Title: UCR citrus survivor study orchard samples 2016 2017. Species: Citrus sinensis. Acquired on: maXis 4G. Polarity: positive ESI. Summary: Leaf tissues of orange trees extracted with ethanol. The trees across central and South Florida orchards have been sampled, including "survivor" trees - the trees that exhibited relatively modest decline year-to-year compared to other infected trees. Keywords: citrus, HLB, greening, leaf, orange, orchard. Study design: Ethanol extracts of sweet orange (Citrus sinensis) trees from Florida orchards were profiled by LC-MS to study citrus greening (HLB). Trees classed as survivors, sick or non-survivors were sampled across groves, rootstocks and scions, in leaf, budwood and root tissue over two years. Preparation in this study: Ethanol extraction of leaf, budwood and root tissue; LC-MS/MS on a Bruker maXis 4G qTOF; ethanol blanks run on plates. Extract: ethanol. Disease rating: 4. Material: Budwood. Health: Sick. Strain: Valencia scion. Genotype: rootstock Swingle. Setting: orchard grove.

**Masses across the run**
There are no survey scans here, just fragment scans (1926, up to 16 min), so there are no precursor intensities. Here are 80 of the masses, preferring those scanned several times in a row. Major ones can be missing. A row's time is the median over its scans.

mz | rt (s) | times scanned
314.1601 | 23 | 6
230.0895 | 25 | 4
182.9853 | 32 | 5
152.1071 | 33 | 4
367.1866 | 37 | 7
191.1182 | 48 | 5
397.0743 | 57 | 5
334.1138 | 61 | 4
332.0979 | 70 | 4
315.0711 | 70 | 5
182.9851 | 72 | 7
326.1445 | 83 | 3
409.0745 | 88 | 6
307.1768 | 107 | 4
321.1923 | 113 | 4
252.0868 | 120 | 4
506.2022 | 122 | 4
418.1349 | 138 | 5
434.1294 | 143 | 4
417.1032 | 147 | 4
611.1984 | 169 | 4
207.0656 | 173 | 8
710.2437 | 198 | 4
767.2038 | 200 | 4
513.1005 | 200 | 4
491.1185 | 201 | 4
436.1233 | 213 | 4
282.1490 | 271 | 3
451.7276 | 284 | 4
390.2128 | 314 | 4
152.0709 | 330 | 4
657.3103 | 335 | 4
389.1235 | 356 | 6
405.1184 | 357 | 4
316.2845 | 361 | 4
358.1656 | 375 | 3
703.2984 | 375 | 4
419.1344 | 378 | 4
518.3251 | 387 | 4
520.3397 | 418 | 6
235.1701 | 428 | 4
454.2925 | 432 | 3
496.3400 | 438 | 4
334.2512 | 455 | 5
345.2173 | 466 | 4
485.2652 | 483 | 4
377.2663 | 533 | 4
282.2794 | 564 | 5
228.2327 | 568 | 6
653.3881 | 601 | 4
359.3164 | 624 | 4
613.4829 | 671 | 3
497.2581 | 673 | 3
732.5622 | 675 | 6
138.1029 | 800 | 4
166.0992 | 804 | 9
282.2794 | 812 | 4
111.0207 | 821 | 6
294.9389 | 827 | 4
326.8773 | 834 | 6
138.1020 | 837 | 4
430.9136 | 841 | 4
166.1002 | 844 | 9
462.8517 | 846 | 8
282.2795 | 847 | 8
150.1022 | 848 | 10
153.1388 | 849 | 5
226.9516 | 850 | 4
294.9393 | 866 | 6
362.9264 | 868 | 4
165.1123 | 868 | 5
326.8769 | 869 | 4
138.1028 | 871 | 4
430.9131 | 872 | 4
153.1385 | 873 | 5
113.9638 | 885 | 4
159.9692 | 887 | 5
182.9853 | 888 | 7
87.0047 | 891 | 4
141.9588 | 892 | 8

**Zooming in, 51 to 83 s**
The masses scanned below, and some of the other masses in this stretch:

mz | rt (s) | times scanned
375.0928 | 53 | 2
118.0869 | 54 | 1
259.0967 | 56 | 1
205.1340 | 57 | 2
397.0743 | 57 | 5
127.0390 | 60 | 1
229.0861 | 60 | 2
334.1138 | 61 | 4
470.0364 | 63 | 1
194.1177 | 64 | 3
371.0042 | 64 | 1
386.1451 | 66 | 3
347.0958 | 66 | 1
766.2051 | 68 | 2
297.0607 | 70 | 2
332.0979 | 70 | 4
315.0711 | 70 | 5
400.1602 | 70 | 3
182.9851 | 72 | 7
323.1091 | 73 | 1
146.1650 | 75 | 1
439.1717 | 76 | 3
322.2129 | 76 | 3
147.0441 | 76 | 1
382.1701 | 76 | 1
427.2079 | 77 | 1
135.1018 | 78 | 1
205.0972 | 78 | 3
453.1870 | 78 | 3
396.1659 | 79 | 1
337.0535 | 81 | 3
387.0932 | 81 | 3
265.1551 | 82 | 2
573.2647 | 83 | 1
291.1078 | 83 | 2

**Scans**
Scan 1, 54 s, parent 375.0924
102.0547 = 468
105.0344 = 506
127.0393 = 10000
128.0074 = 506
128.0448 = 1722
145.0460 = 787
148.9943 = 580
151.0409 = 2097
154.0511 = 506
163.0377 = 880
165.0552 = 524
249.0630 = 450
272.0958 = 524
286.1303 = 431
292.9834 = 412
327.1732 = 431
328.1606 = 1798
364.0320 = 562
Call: Likely formula C15H18O11 ([M+H]+, ion C15H19O11+). This scan alone may not settle the call.
Fragment ions: 249.0630: C9H13O8+; 165.0552: C9H9O3+; 127.0393: C6H7O3+; 105.0344: C7H5O+

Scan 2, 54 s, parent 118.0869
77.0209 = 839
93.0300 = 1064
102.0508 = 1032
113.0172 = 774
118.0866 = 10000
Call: Tentative composition C5H12NO2+.

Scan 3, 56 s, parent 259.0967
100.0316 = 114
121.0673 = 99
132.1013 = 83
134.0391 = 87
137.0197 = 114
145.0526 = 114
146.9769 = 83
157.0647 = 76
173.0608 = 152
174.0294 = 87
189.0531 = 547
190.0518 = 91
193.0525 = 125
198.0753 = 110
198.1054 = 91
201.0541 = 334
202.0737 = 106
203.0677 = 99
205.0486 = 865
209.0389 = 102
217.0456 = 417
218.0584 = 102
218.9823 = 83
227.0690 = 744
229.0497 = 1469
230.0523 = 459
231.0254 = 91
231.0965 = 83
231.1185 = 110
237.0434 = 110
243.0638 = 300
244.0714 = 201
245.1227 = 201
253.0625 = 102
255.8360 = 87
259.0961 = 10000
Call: Likely formula C15H14O4 ([M+H]+, ion C15H15O4+).
Structure candidates for C15H14O4 [M+H]+, most likely first: 5-Methoxyseselin, COc1cc2c(c3oc(=O)ccc13)C=CC(C)(C)O2: 0.20; 4-methoxy-8,8-dimethylpyrano[2,3-f]chromen-2-one, COc1cc(=O)oc2c3c(ccc12)OC(C)(C)C=C3: 0.10; Alloxanthoxyletin, COc1cc2oc(=O)ccc2c2c1C=CC(C)(C)O2: 0.05; something else: 0.65
Fragment ions: 259.0961: precursor; 243.0638: C14H11O4+ loss of CH4; 229.0497: C13H9O4+ loss of C2H6; 227.0690: C14H11O3+ loss of CH4O; 205.0486: C11H9O4+ loss of C4H6; 201.0541: C12H9O3+ loss of C3H6O; 173.0608: C11H9O2+ loss of C4H6O2; 157.0647: C11H9O+

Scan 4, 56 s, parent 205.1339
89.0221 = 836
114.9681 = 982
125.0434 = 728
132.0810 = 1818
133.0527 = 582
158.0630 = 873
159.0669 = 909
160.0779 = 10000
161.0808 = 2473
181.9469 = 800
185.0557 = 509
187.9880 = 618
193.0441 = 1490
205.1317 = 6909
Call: Fragments with one fitting formula: 132.0810 C9H10N+.

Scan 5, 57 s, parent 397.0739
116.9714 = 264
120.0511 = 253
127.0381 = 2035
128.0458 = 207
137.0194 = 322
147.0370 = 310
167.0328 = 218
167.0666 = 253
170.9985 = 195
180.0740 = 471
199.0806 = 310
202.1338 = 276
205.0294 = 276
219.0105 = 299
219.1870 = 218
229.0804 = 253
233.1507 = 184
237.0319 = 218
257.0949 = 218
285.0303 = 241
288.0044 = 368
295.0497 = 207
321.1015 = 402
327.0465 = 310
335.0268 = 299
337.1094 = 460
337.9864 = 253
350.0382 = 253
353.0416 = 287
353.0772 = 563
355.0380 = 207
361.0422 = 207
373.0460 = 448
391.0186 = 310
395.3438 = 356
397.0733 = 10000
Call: Elutes with scan 1, and the two masses fit one molecule, C15H18O11, as [M+H]+ there and [M+Na]+ here. So this ion is probably C15H18NaO11+.

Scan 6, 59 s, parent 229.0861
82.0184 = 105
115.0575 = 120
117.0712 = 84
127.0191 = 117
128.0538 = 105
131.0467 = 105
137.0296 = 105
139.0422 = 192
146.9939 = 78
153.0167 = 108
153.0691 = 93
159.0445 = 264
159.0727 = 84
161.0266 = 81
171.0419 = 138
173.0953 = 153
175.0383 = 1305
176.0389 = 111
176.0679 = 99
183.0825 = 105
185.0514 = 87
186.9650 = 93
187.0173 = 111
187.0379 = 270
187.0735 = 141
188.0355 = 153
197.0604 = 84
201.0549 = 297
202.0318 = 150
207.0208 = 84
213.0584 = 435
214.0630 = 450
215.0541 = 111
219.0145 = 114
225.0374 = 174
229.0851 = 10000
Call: Composition C14H13O3+; not identified further.
Structure candidates, most likely first: Marmesin, CC(C)(O)C1Cc2cc3ccc(=O)oc3cc2O1 as [M+H-H2O]+: 0.25; 8-(2,3-dihydroxy-3-methylbutyl)-7-hydroxychromen-2-one, CC(C)(O)C(O)Cc1c(O)ccc2ccc(=O)oc12 as [M+H-2H2O]+: 0.08; Aegelinol, CC1(C)Oc2cc3oc(=O)ccc3cc2CC1O as [M+H-H2O]+: 0.05; something else: 0.62
Fragment ions: 229.0851: precursor; 201.0549: C12H9O3+ loss of C2H4; 197.0604: C13H9O2+ loss of CH4O; 187.0379: C11H7O3+ loss of C3H6; 175.0383: C10H7O3+ loss of C4H6; 173.0953: C12H13O+ loss of C2O2; 159.0445: C10H7O2+ loss of C4H6O; 153.0691: C12H9+ loss of C2H4O3; 117.0712: C9H9+

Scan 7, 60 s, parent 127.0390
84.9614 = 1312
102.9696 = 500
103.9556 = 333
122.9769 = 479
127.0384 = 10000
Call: Tentative composition C6H7O3+. This scan alone may not settle the call.

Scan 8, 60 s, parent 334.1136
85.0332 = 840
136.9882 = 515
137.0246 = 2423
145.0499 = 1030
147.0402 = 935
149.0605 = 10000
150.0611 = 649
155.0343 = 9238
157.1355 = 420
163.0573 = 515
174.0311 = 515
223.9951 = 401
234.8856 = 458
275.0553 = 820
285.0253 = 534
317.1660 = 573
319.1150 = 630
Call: Composition C13H20NO9+; not identified further.
Fragment ions: 155.0343: C7H7O4+; 149.0605: C9H9O2+; 145.0499: C6H9O4+; 137.0246: C7H5O3+

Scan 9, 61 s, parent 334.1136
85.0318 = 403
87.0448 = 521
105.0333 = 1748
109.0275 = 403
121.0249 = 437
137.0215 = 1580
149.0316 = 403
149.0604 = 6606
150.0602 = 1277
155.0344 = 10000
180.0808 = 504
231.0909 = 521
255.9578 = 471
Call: Composition C13H20NO9+; not identified further.
Fragment ions: 155.0344: C7H7O4+; 149.0604: C9H9O2+; 109.0275: C6H5O2+; 105.0333: C7H5O+; 87.0448: C4H7O2+

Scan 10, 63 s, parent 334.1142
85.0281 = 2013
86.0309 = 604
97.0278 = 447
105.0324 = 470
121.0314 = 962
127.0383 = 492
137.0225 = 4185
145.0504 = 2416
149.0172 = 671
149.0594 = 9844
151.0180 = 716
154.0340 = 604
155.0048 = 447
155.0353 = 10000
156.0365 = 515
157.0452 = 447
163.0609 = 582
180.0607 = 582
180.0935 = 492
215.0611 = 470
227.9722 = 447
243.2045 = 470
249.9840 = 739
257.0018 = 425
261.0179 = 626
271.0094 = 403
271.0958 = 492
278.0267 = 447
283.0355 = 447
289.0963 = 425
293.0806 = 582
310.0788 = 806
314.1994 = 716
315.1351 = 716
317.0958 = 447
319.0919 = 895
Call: Tentative composition C13H20NO9+.
Fragment ions: 163.0609: C6H11O5+; 155.0353: C7H7O4+; 154.0340: C3H8NO6+; 149.0594: C9H9O2+; 145.0504: C6H9O4+; 137.0225: C7H5O3+; 127.0383: C6H7O3+; 105.0324: C7H5O+; 97.0278: C5H5O2+; 85.0281: C4H5O2+

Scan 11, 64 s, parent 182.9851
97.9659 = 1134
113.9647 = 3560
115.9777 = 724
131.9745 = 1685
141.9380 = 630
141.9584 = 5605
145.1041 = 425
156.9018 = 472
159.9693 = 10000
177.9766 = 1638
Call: Reads as inorganic or metal-containing ion.

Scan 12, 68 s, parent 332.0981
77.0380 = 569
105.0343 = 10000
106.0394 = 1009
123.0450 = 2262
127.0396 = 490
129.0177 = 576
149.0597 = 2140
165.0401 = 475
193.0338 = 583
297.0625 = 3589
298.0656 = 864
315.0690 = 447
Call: Likely formula C13H14O9 ([M+NH4]+, ion C13H18NO9+).
Structure candidates for C13H14O9 [M+NH4]+, most likely first: 2-benzoyloxy-3,4,5-trihydroxyhexanedioic acid, O=C(OC(C(=O)O)C(O)C(O)C(O)C(=O)O)c1ccccc1: 0.50; O=C(OC(C(O)C(=O)O)C(O)C(O)C(=O)O)c1ccccc1 (in silico): 0.04; something else: 0.46
Fragment ions: 315.0690: C13H15O9+ loss of NH3; 297.0625: C13H13O8+ loss of H2O + NH3; 193.0338: C6H9O7+; 165.0401: C5H9O6+; 149.0597: C9H9O2+; 129.0177: C5H5O4+; 127.0396: C6H7O3+; 123.0450: C7H7O2+; 105.0343: C7H5O+; 77.0380: C6H5+

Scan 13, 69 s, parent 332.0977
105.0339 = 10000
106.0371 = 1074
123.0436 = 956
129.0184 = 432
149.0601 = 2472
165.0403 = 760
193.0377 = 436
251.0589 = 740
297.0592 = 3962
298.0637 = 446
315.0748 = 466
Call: Likely formula C13H14O9 ([M+NH4]+, ion C13H18NO9+).
Structure candidates for C13H14O9 [M+NH4]+, most likely first: 2-benzoyloxy-3,4,5-trihydroxyhexanedioic acid, O=C(OC(C(=O)O)C(O)C(O)C(O)C(=O)O)c1ccccc1: 0.50; O=C(OC(C(O)C(=O)O)C(O)C(O)C(=O)O)c1ccccc1 (in silico): 0.04; something else: 0.46
Fragment ions: 297.0592: C13H13O8+ loss of H2O + NH3; 165.0403: C5H9O6+; 149.0601: C9H9O2+; 129.0184: C5H5O4+; 123.0436: C7H7O2+; 105.0339: C7H5O+

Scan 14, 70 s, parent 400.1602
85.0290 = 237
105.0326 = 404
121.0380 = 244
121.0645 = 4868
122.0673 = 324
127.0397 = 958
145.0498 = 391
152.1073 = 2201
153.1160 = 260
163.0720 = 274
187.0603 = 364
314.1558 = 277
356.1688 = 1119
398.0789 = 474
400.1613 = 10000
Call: Likely formula C18H25NO9 ([M+H]+, ion C18H26NO9+). Likely class: Organooxygen compounds.
Structure candidates for C18H25NO9 [M+H]+, most likely first: CNCCc1ccc(OC2OC(COC(=O)CC(=O)O)C(O)C(O)C2O)cc1 (in silico): 0.22; something else: 0.78
Fragment ions: 400.1613: precursor; 356.1688: C17H26NO7+ loss of CO2; 187.0603: C8H11O5+; 152.1073: C9H14NO+; 145.0498: C6H9O4+; 127.0397: C6H7O3+; 121.0645: C8H9O+; 105.0326: C7H5O+; 85.0290: C4H5O2+

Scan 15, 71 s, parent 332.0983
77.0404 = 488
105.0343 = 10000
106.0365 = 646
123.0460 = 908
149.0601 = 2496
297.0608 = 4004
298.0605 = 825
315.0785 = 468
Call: Likely formula C13H14O9 ([M+NH4]+, ion C13H18NO9+).
Structure candidates for C13H14O9 [M+NH4]+, most likely first: 2-benzoyloxy-3,4,5-trihydroxyhexanedioic acid, O=C(OC(C(=O)O)C(O)C(O)C(O)C(=O)O)c1ccccc1: 0.50; O=C(OC(C(O)C(=O)O)C(O)C(O)C(=O)O)c1ccccc1 (in silico): 0.04; something else: 0.46
Fragment ions: 297.0608: C13H13O8+ loss of H2O + NH3; 149.0601: C9H9O2+; 105.0343: C7H5O+

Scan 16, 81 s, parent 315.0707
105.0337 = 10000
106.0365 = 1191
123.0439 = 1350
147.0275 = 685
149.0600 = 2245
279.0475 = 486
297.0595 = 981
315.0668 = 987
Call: This mass peaks at the same time as that of scan 12, and the two masses fit one molecule, C13H14O9, as [M+NH4]+ there and [M+H]+ here. The ion is then C13H15O9+.
Fragment ions: 297.0595: C13H13O8+ loss of H2O; 149.0600: C9H9O2+; 123.0439: C7H7O2+; 105.0337: C7H5O+

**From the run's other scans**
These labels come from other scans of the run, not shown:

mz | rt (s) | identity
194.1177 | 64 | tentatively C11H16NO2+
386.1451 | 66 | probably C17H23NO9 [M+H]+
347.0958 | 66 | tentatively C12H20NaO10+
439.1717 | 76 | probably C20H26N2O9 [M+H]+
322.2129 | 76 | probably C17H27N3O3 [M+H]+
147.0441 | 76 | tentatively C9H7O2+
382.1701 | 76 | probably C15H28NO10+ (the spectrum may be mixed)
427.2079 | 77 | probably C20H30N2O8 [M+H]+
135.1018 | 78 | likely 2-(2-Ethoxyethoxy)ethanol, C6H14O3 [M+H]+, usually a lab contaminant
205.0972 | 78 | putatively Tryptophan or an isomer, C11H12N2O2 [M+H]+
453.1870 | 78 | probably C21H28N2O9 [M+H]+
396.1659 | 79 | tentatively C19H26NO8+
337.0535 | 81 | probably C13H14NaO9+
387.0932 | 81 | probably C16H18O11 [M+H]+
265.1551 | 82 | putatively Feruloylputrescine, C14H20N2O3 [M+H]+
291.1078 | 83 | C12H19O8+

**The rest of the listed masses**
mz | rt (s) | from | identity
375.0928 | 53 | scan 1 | probably C15H18O11 [M+H]+
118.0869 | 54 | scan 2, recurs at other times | tentatively C5H12NO2+ (perhaps background, or a peak's tail)
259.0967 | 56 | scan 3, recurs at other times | probably C15H14O4 [M+H]+ (perhaps background, or a peak's tail)
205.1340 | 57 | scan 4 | unassigned
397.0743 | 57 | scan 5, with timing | probably [M+Na]+ of the molecule that gives 375.0928 (C15H18O11)
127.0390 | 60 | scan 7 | tentatively C6H7O3+
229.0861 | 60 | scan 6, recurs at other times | C14H13O3+ (perhaps background, or a peak's tail)
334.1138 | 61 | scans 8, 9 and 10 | C13H20NO9+
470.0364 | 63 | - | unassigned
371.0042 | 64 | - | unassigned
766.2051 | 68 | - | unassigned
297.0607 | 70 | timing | probably [M+H-H2O]+ of the molecule that gives 332.0979 (C13H14O9)
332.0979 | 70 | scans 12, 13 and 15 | probably C13H14O9 [M+NH4]+
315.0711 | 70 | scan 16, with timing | probably [M+H]+ of the molecule that gives 332.0979 (C13H14O9)
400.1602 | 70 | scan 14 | probably C18H25NO9 [M+H]+
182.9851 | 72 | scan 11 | probably an inorganic or metal-containing ion
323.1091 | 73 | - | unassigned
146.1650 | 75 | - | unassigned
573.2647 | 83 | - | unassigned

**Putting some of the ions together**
- At 53 s, 2 masses probably come from one molecule, C15H18O11: 375.0928 [M+H]+ and 397.0743 [M+Na]+.
- At 70 s, 3 masses probably come from one molecule, C13H14O9: 332.0979 [M+NH4]+, 315.0711 [M+H]+ and 297.0607 [M+H-H2O]+.